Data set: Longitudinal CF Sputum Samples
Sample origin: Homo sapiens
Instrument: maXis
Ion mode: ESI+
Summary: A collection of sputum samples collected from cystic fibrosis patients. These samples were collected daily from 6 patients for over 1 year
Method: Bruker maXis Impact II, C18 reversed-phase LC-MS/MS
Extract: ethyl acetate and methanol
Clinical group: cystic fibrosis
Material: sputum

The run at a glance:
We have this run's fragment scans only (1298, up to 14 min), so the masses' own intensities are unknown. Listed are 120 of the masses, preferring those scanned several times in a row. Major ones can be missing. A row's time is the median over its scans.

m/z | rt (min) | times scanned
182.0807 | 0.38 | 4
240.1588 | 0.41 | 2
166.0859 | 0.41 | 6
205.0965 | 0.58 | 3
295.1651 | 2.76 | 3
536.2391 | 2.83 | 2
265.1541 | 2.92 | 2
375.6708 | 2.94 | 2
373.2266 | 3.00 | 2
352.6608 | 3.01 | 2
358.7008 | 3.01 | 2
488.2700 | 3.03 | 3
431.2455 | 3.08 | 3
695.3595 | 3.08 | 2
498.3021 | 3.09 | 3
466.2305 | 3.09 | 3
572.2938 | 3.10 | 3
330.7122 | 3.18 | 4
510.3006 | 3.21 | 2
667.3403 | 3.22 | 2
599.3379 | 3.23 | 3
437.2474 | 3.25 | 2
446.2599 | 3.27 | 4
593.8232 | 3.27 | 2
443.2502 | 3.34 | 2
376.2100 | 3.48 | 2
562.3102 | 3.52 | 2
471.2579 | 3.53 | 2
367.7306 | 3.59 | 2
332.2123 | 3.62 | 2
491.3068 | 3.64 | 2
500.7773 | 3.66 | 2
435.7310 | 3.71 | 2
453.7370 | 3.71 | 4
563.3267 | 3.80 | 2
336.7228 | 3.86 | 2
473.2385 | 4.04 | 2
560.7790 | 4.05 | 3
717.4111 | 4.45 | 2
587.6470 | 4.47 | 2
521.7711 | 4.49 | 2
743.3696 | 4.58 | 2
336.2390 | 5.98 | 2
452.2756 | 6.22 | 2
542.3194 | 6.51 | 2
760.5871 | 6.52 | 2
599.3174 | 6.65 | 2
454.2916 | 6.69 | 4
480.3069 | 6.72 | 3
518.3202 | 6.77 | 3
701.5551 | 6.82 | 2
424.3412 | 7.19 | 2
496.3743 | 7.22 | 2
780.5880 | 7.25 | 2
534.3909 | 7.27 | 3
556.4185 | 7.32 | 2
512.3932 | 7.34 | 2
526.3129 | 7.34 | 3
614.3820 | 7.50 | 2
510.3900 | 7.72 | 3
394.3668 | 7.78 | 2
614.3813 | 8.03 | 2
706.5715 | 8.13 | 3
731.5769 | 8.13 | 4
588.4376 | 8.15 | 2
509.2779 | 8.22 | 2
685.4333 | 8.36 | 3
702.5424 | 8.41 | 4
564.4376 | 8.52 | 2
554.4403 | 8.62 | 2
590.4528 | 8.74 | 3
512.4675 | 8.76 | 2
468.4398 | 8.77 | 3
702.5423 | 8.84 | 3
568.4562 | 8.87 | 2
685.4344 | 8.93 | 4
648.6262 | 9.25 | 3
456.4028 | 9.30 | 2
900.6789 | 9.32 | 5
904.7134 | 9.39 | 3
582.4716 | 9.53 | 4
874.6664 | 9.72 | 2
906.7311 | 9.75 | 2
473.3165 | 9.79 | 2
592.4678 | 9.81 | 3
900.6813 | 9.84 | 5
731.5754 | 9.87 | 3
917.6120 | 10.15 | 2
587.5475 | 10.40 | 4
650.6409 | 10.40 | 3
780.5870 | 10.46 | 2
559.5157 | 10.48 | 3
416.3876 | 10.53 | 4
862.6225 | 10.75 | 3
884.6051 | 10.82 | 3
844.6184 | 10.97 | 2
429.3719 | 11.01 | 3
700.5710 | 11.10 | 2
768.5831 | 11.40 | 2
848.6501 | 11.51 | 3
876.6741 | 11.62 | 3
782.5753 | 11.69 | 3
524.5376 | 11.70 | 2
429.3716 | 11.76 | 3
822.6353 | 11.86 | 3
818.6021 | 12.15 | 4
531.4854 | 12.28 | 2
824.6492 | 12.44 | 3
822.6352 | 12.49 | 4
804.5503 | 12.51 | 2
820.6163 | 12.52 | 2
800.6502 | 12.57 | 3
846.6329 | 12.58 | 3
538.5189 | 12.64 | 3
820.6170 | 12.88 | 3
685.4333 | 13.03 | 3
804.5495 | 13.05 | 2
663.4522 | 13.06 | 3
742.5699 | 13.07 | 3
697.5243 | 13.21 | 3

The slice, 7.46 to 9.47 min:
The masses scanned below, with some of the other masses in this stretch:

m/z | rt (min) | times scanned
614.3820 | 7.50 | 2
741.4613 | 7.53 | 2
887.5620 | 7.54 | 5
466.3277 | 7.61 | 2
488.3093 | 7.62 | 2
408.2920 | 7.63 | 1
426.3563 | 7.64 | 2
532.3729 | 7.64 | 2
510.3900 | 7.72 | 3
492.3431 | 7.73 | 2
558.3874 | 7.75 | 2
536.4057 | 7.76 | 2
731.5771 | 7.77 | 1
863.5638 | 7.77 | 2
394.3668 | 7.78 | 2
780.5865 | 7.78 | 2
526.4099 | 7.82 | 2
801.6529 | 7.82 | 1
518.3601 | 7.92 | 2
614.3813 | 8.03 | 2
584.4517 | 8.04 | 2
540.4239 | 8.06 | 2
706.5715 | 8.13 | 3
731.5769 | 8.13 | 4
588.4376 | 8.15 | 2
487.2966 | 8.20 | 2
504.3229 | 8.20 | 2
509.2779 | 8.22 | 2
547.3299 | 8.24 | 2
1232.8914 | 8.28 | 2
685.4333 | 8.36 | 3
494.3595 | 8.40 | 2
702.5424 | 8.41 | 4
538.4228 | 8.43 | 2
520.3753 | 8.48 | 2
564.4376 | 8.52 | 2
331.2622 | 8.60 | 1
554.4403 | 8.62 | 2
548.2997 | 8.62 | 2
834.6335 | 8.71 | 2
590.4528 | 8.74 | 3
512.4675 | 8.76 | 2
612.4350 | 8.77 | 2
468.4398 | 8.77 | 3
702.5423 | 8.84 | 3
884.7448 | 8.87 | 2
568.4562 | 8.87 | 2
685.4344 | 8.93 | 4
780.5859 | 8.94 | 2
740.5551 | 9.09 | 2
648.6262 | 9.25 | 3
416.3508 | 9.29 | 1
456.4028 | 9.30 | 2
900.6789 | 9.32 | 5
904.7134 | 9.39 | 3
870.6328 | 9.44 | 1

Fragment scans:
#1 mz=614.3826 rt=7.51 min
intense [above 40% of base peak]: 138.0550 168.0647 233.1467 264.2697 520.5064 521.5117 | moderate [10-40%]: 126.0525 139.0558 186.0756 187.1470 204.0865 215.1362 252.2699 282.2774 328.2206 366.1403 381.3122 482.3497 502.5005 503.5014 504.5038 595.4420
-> Fragments with one fitting formula: 168.0647 C8H10NO3+, 138.0550 C7H8NO2+.

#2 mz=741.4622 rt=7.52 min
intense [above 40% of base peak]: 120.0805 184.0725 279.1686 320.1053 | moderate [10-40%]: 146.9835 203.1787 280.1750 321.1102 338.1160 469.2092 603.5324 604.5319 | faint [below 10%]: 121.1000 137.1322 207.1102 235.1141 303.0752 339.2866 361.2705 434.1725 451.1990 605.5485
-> Fragments with one fitting formula: 137.1322 C10H17+, 120.0805 C8H10N+. Often a marker: 120.0805 (phenylalanine immonium); isomers are possible.

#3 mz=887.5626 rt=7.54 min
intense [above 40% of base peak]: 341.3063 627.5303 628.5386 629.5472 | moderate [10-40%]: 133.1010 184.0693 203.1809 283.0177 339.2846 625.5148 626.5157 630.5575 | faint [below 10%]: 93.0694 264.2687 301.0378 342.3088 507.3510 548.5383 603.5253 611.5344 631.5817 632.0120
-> Tentative composition C47H84O13P+.

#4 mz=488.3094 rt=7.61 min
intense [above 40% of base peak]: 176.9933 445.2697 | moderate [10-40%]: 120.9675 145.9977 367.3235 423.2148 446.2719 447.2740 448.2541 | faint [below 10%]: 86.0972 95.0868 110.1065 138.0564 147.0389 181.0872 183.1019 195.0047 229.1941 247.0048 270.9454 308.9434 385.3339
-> Ion formula C23H48NNaO6P+; adduct and structure open.

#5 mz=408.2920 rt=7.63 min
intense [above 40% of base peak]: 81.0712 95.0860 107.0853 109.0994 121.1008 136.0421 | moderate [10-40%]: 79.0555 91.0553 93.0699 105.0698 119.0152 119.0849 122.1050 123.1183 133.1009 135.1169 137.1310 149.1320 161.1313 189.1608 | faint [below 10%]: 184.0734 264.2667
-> C24H42NO2S+; most likely C24H41NO2S as [M+H]+. No structure assigned. (p = 0.95). Class: Prenol lipids.
Annotated peaks:
161.1313 C12H17+
149.1320 C11H17+
136.0421 C4H10NO2S+
135.1169 C10H15+
133.1009 C10H13+
121.1008 C9H13+
119.0849 C9H11+
119.0152 C4H7O2S+
107.0853 C8H11+
105.0698 C8H9+
95.0860 C7H11+
93.0699 C7H9+
Possible structures for C24H41NO2S [M+H]+ (probability):
COC(=O)C(CS)NCC=C(C)CCC=C(C)CCC=C(C)CCC=C(C)C, p=0.19
other, p=0.81

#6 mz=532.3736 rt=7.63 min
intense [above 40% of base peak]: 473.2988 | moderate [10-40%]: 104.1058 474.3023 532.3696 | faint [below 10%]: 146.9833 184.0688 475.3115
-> A weak lead: LPC O-18:0, C26H56NO6P, [M+Na]+. This scan alone may not settle the call. (p = 0.54).
Annotated peaks:
532.3696 C26H56NNaO6P+ precursor
473.2988 C23H47NaO6P+ (loss of C3H9N)
146.9833 C4H4O4P+
104.1058 C5H14NO+

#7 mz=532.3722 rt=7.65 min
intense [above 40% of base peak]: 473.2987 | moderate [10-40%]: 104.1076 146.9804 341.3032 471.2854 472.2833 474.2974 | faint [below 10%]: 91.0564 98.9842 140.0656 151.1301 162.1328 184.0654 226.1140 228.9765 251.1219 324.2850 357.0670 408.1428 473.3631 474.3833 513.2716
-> A weak lead: LPC O-18:0, C26H56NO6P, [M+Na]+. (p = 0.58).
Annotated peaks:
473.2987 C23H47NaO6P+ (loss of C3H9N)
341.3032 C21H41O3+
146.9804 C2H5NaO4P+
104.1076 C5H14NO+

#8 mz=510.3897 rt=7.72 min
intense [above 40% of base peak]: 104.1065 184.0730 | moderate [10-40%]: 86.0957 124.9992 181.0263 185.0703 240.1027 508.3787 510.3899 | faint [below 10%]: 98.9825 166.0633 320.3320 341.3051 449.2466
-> Comes out with scan 6, and together they fit one molecule, C26H56NO6P, as [M+Na]+ there and [M+H]+ here. Probably LPC O-18:0, C26H56NO6P, as [M+H]+. (p = 0.73).
Annotated peaks:
510.3899 C26H57NO6P+ precursor
341.3051 C21H41O3+
181.0263 C5H10O5P+
166.0633 C5H13NO3P+
124.9992 C2H6O4P+
104.1065 C5H14NO+
86.0957 C5H12N+

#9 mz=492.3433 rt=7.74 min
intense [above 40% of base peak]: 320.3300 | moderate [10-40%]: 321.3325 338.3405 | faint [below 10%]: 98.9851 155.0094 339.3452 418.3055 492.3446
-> Probably LPE O-20:2, C25H50NO6P, as [M+H]+. (p = 0.88).
Annotated peaks:
492.3446 C25H51NO6P+ precursor
418.3055 C22H45NO4P+ (loss of C3H6O2)
338.3405 C22H44NO+
320.3300 C22H42N+
155.0094 C3H8O5P+

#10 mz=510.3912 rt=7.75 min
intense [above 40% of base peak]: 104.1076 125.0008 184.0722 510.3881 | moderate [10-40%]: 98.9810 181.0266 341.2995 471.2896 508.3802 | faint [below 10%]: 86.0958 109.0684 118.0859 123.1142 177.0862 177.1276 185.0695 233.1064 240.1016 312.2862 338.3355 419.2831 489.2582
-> Appears at about the same time as scan 6, and together they fit one molecule, C26H56NO6P, as [M+Na]+ there and [M+H]+ here. A weak lead: LPC O-18:0, C26H56NO6P, [M+H]+. (p = 0.58).
Annotated peaks:
510.3881 C26H57NO6P+ precursor
177.1276 C12H17O+
118.0859 C5H12NO2+
104.1076 C5H14NO+
86.0958 C5H12N+

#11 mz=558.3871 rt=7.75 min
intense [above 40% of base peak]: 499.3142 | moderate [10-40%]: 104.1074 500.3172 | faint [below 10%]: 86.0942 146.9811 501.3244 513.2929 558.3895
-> C28H58NNaO6P+; most likely C28H58NO6P as [M+Na]+. No structure assigned. (p = 0.87). Class: Glycerophospholipids.
Annotated peaks:
558.3895 C28H58NNaO6P+ precursor
499.3142 C25H49NaO6P+ (loss of C3H9N)
146.9811 C2H5NaO4P+
104.1074 C5H14NO+

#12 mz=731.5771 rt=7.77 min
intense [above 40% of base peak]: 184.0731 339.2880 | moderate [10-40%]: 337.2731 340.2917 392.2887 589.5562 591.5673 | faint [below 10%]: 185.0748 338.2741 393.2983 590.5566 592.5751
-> Ion formula C41H81NO7P+; adduct and structure open. (p = 0.94) Class: Glycerophospholipids. The selected precursor is its M+1 isotope peak.

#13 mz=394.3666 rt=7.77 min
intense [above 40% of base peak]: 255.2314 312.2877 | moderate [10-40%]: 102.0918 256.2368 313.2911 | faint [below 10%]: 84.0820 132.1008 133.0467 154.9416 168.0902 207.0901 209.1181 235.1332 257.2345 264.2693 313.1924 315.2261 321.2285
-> Ion formula C25H48NO2+; adduct and structure open. (p = 0.90).
Annotated peaks:
312.2877 C19H38NO2+ (loss of C6H10)
255.2314 C16H31O2+
132.1008 C6H14NO2+
102.0918 C5H12NO+

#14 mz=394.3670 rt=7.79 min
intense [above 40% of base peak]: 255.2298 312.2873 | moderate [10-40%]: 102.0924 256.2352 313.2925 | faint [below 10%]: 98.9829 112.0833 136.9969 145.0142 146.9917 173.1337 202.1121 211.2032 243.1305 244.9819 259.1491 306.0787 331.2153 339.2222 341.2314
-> Tentative composition C25H48NO2+. This scan alone may not settle the call.

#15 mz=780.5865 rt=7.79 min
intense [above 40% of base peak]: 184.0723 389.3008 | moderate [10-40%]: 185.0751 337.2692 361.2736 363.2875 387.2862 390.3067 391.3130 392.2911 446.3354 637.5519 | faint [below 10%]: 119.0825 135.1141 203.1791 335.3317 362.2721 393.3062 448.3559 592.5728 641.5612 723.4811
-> Tentative composition C45H83NO7P+. (p = 0.75). Class: Glycerophospholipids.
Annotated peaks:
641.5612 C39H78O4P+
392.2911 C20H43NO4P+
363.2875 C23H39O3+
361.2736 C23H37O3+
203.1791 C15H23+

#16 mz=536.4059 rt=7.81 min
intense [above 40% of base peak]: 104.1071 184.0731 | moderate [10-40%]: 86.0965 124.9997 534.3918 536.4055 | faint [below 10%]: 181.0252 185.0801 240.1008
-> Comes out with scan 11, and the two masses fit one molecule, C28H58NO6P, as [M+Na]+ there and [M+H]+ here. A weak lead: LPC O-20:1, C28H58NO6P, [M+H]+. (p = 0.54).
Annotated peaks:
536.4055 C28H59NO6P+ precursor
181.0252 C5H10O5P+
124.9997 C2H6O4P+
104.1071 C5H14NO+
86.0965 C5H12N+

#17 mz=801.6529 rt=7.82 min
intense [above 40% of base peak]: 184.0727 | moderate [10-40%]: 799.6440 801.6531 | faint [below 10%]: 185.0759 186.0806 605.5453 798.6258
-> A weak lead: PC O-38:2, C46H90NO7P, [M+H]+. The selected precursor is its M+1 isotope peak. (p = 0.66)

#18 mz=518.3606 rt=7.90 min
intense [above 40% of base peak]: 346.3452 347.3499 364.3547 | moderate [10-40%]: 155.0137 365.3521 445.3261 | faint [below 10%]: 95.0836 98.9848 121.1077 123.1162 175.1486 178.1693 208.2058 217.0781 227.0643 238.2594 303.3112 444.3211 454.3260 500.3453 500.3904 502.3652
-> Ion formula C27H53NO6P+; adduct and structure open. This scan alone may not settle the call.

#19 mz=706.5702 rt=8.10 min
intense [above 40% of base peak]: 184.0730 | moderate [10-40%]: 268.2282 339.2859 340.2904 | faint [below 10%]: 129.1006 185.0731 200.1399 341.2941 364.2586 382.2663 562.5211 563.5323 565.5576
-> Tentative composition C39H81NO7P+. This scan alone may not settle the call. (p = 0.81)

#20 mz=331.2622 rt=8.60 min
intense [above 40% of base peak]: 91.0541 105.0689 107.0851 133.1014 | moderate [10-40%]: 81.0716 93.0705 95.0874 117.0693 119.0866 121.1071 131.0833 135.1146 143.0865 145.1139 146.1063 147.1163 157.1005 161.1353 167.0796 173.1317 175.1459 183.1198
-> Ion formula C22H35O2+; adduct and structure open. (p = 1.00).
Annotated peaks:
173.1317 C13H17+
157.1005 C12H13+
147.1163 C11H15+
133.1014 C10H13+
117.0693 C9H9+
107.0851 C8H11+
105.0689 C8H9+
93.0705 C7H9+
91.0541 C7H7+

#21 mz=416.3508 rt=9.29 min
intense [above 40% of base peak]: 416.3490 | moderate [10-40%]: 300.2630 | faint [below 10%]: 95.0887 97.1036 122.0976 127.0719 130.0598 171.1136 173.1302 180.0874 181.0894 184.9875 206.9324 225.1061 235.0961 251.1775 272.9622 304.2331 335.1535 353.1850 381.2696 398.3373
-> Tentative composition C27H46NO2+.

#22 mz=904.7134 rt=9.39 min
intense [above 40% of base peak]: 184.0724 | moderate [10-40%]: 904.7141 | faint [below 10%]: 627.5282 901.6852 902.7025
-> C54H99NO7P+; most likely C54H98NO7P as [M+H]+. No structure assigned. (p = 0.86) Class: Glycerophospholipids.

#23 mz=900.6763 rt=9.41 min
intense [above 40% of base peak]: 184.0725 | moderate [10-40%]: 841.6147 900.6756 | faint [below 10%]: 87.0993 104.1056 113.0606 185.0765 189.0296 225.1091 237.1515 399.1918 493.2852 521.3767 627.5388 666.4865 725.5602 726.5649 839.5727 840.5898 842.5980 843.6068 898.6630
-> Tentative composition C52H96NNaO7P+. Another ion of the same compound would help confirm this. (p = 0.71).
Annotated peaks:
900.6756 C52H96NNaO7P+ precursor
842.5980 C48H86NNaO7P+ (loss of C4H10)
725.5602 C44H79NaO4P+
225.1091 C10H18NaO4+

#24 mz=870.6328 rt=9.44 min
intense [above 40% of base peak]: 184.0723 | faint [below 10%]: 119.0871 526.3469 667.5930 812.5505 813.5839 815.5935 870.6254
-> Probably PC O-44:9, C52H88NO7P, as [M+H]+. This scan alone may not settle the call. (p = 0.75).
Annotated peaks:
870.6254 C52H89NO7P+ precursor
815.5935 C49H84O7P+ (loss of C3H5N)

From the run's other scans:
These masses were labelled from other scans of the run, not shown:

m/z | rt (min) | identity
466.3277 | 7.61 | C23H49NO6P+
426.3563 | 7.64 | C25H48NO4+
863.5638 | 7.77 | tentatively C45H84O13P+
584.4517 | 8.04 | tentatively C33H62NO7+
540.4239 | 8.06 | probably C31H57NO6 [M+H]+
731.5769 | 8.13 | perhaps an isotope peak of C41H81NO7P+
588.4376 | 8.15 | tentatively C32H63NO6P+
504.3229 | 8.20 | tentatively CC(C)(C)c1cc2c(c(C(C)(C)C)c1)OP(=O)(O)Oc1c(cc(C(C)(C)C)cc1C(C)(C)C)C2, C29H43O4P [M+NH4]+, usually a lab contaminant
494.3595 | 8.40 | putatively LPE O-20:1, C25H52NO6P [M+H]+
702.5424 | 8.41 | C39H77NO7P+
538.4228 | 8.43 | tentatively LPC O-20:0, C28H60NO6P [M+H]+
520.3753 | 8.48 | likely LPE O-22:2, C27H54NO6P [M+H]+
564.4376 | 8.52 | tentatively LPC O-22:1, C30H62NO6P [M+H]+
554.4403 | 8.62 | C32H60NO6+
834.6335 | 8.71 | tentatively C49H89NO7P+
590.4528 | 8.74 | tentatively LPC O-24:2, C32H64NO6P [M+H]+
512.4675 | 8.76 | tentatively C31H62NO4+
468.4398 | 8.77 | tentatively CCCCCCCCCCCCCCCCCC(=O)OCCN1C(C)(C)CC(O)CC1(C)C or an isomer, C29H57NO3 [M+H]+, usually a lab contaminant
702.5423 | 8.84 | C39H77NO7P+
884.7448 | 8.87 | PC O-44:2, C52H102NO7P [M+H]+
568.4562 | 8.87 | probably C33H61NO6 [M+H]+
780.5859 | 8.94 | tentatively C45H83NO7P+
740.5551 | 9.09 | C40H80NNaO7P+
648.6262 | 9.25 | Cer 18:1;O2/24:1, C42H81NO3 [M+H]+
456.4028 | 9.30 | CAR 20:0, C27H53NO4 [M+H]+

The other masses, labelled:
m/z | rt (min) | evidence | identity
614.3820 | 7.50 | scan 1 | unknown
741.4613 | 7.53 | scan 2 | unknown
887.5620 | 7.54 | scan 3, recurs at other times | tentatively C47H84O13P+ (perhaps background, or a peak's tail)
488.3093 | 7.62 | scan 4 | probably C23H48NNaO6P+
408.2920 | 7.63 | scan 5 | probably C24H41NO2S [M+H]+
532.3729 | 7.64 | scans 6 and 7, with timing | probably [M+Na]+ of the molecule that gives 510.3900 (likely LPC O-18:0)
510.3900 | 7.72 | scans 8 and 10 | likely LPC O-18:0, C26H56NO6P [M+H]+
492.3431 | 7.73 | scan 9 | likely LPE O-20:2, C25H50NO6P [M+H]+
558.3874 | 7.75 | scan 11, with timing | probably [M+Na]+ of the molecule that gives 536.4057 (tentatively LPC O-20:1)
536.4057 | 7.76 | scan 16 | tentatively LPC O-20:1, C28H58NO6P [M+H]+
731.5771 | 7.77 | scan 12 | perhaps an isotope peak of C41H81NO7P+
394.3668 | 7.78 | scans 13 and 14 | C25H48NO2+
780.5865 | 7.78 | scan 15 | tentatively C45H83NO7P+
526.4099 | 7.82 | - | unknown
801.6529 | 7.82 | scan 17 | perhaps an isotope peak of C46H91NO7P+
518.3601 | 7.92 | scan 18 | probably C27H53NO6P+
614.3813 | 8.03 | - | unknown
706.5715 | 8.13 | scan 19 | tentatively C39H81NO7P+
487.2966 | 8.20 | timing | probably [M+H]+ of the molecule that gives 504.3229 (C29H43O4P), usually a lab contaminant
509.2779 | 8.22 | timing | probably [M+Na]+ of the molecule that gives 504.3229 (C29H43O4P), usually a lab contaminant
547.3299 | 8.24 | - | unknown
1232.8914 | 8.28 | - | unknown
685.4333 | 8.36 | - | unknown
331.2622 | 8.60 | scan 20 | C22H35O2+
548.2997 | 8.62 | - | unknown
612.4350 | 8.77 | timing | probably [M+Na]+ of the molecule that gives 590.4528 (tentatively LPC O-24:2)
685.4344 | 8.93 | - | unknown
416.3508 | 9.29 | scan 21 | tentatively C27H46NO2+
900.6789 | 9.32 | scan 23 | tentatively C52H96NNaO7P+
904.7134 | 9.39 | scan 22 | probably C54H98NO7P [M+H]+
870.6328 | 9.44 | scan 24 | likely PC O-44:9, C52H88NO7P [M+H]+

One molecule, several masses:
- At 7.72 min, 2 masses probably come from one molecule, likely LPC O-18:0 (C26H56NO6P): 510.3900 [M+H]+ and 532.3729 [M+Na]+.
- At 7.76 min, 2 masses probably come from one molecule, tentatively LPC O-20:1 (C28H58NO6P): 536.4057 [M+H]+ and 558.3874 [M+Na]+.
- At 8.20 min, 3 masses probably come from one molecule, tentatively CC(C)(C)c1cc2c(c(C(C)(C)C)c1)OP(=O)(O)Oc1c(cc(C(C)(C)C)cc1C(C)(C)C)C2 (C29H43O4P), usually a lab contaminant: 504.3229 [M+NH4]+, 487.2966 [M+H]+ and 509.2779 [M+Na]+.
- At 8.74 min, 2 masses probably come from one molecule, tentatively LPC O-24:2 (C32H64NO6P): 590.4528 [M+H]+ and 612.4350 [M+Na]+.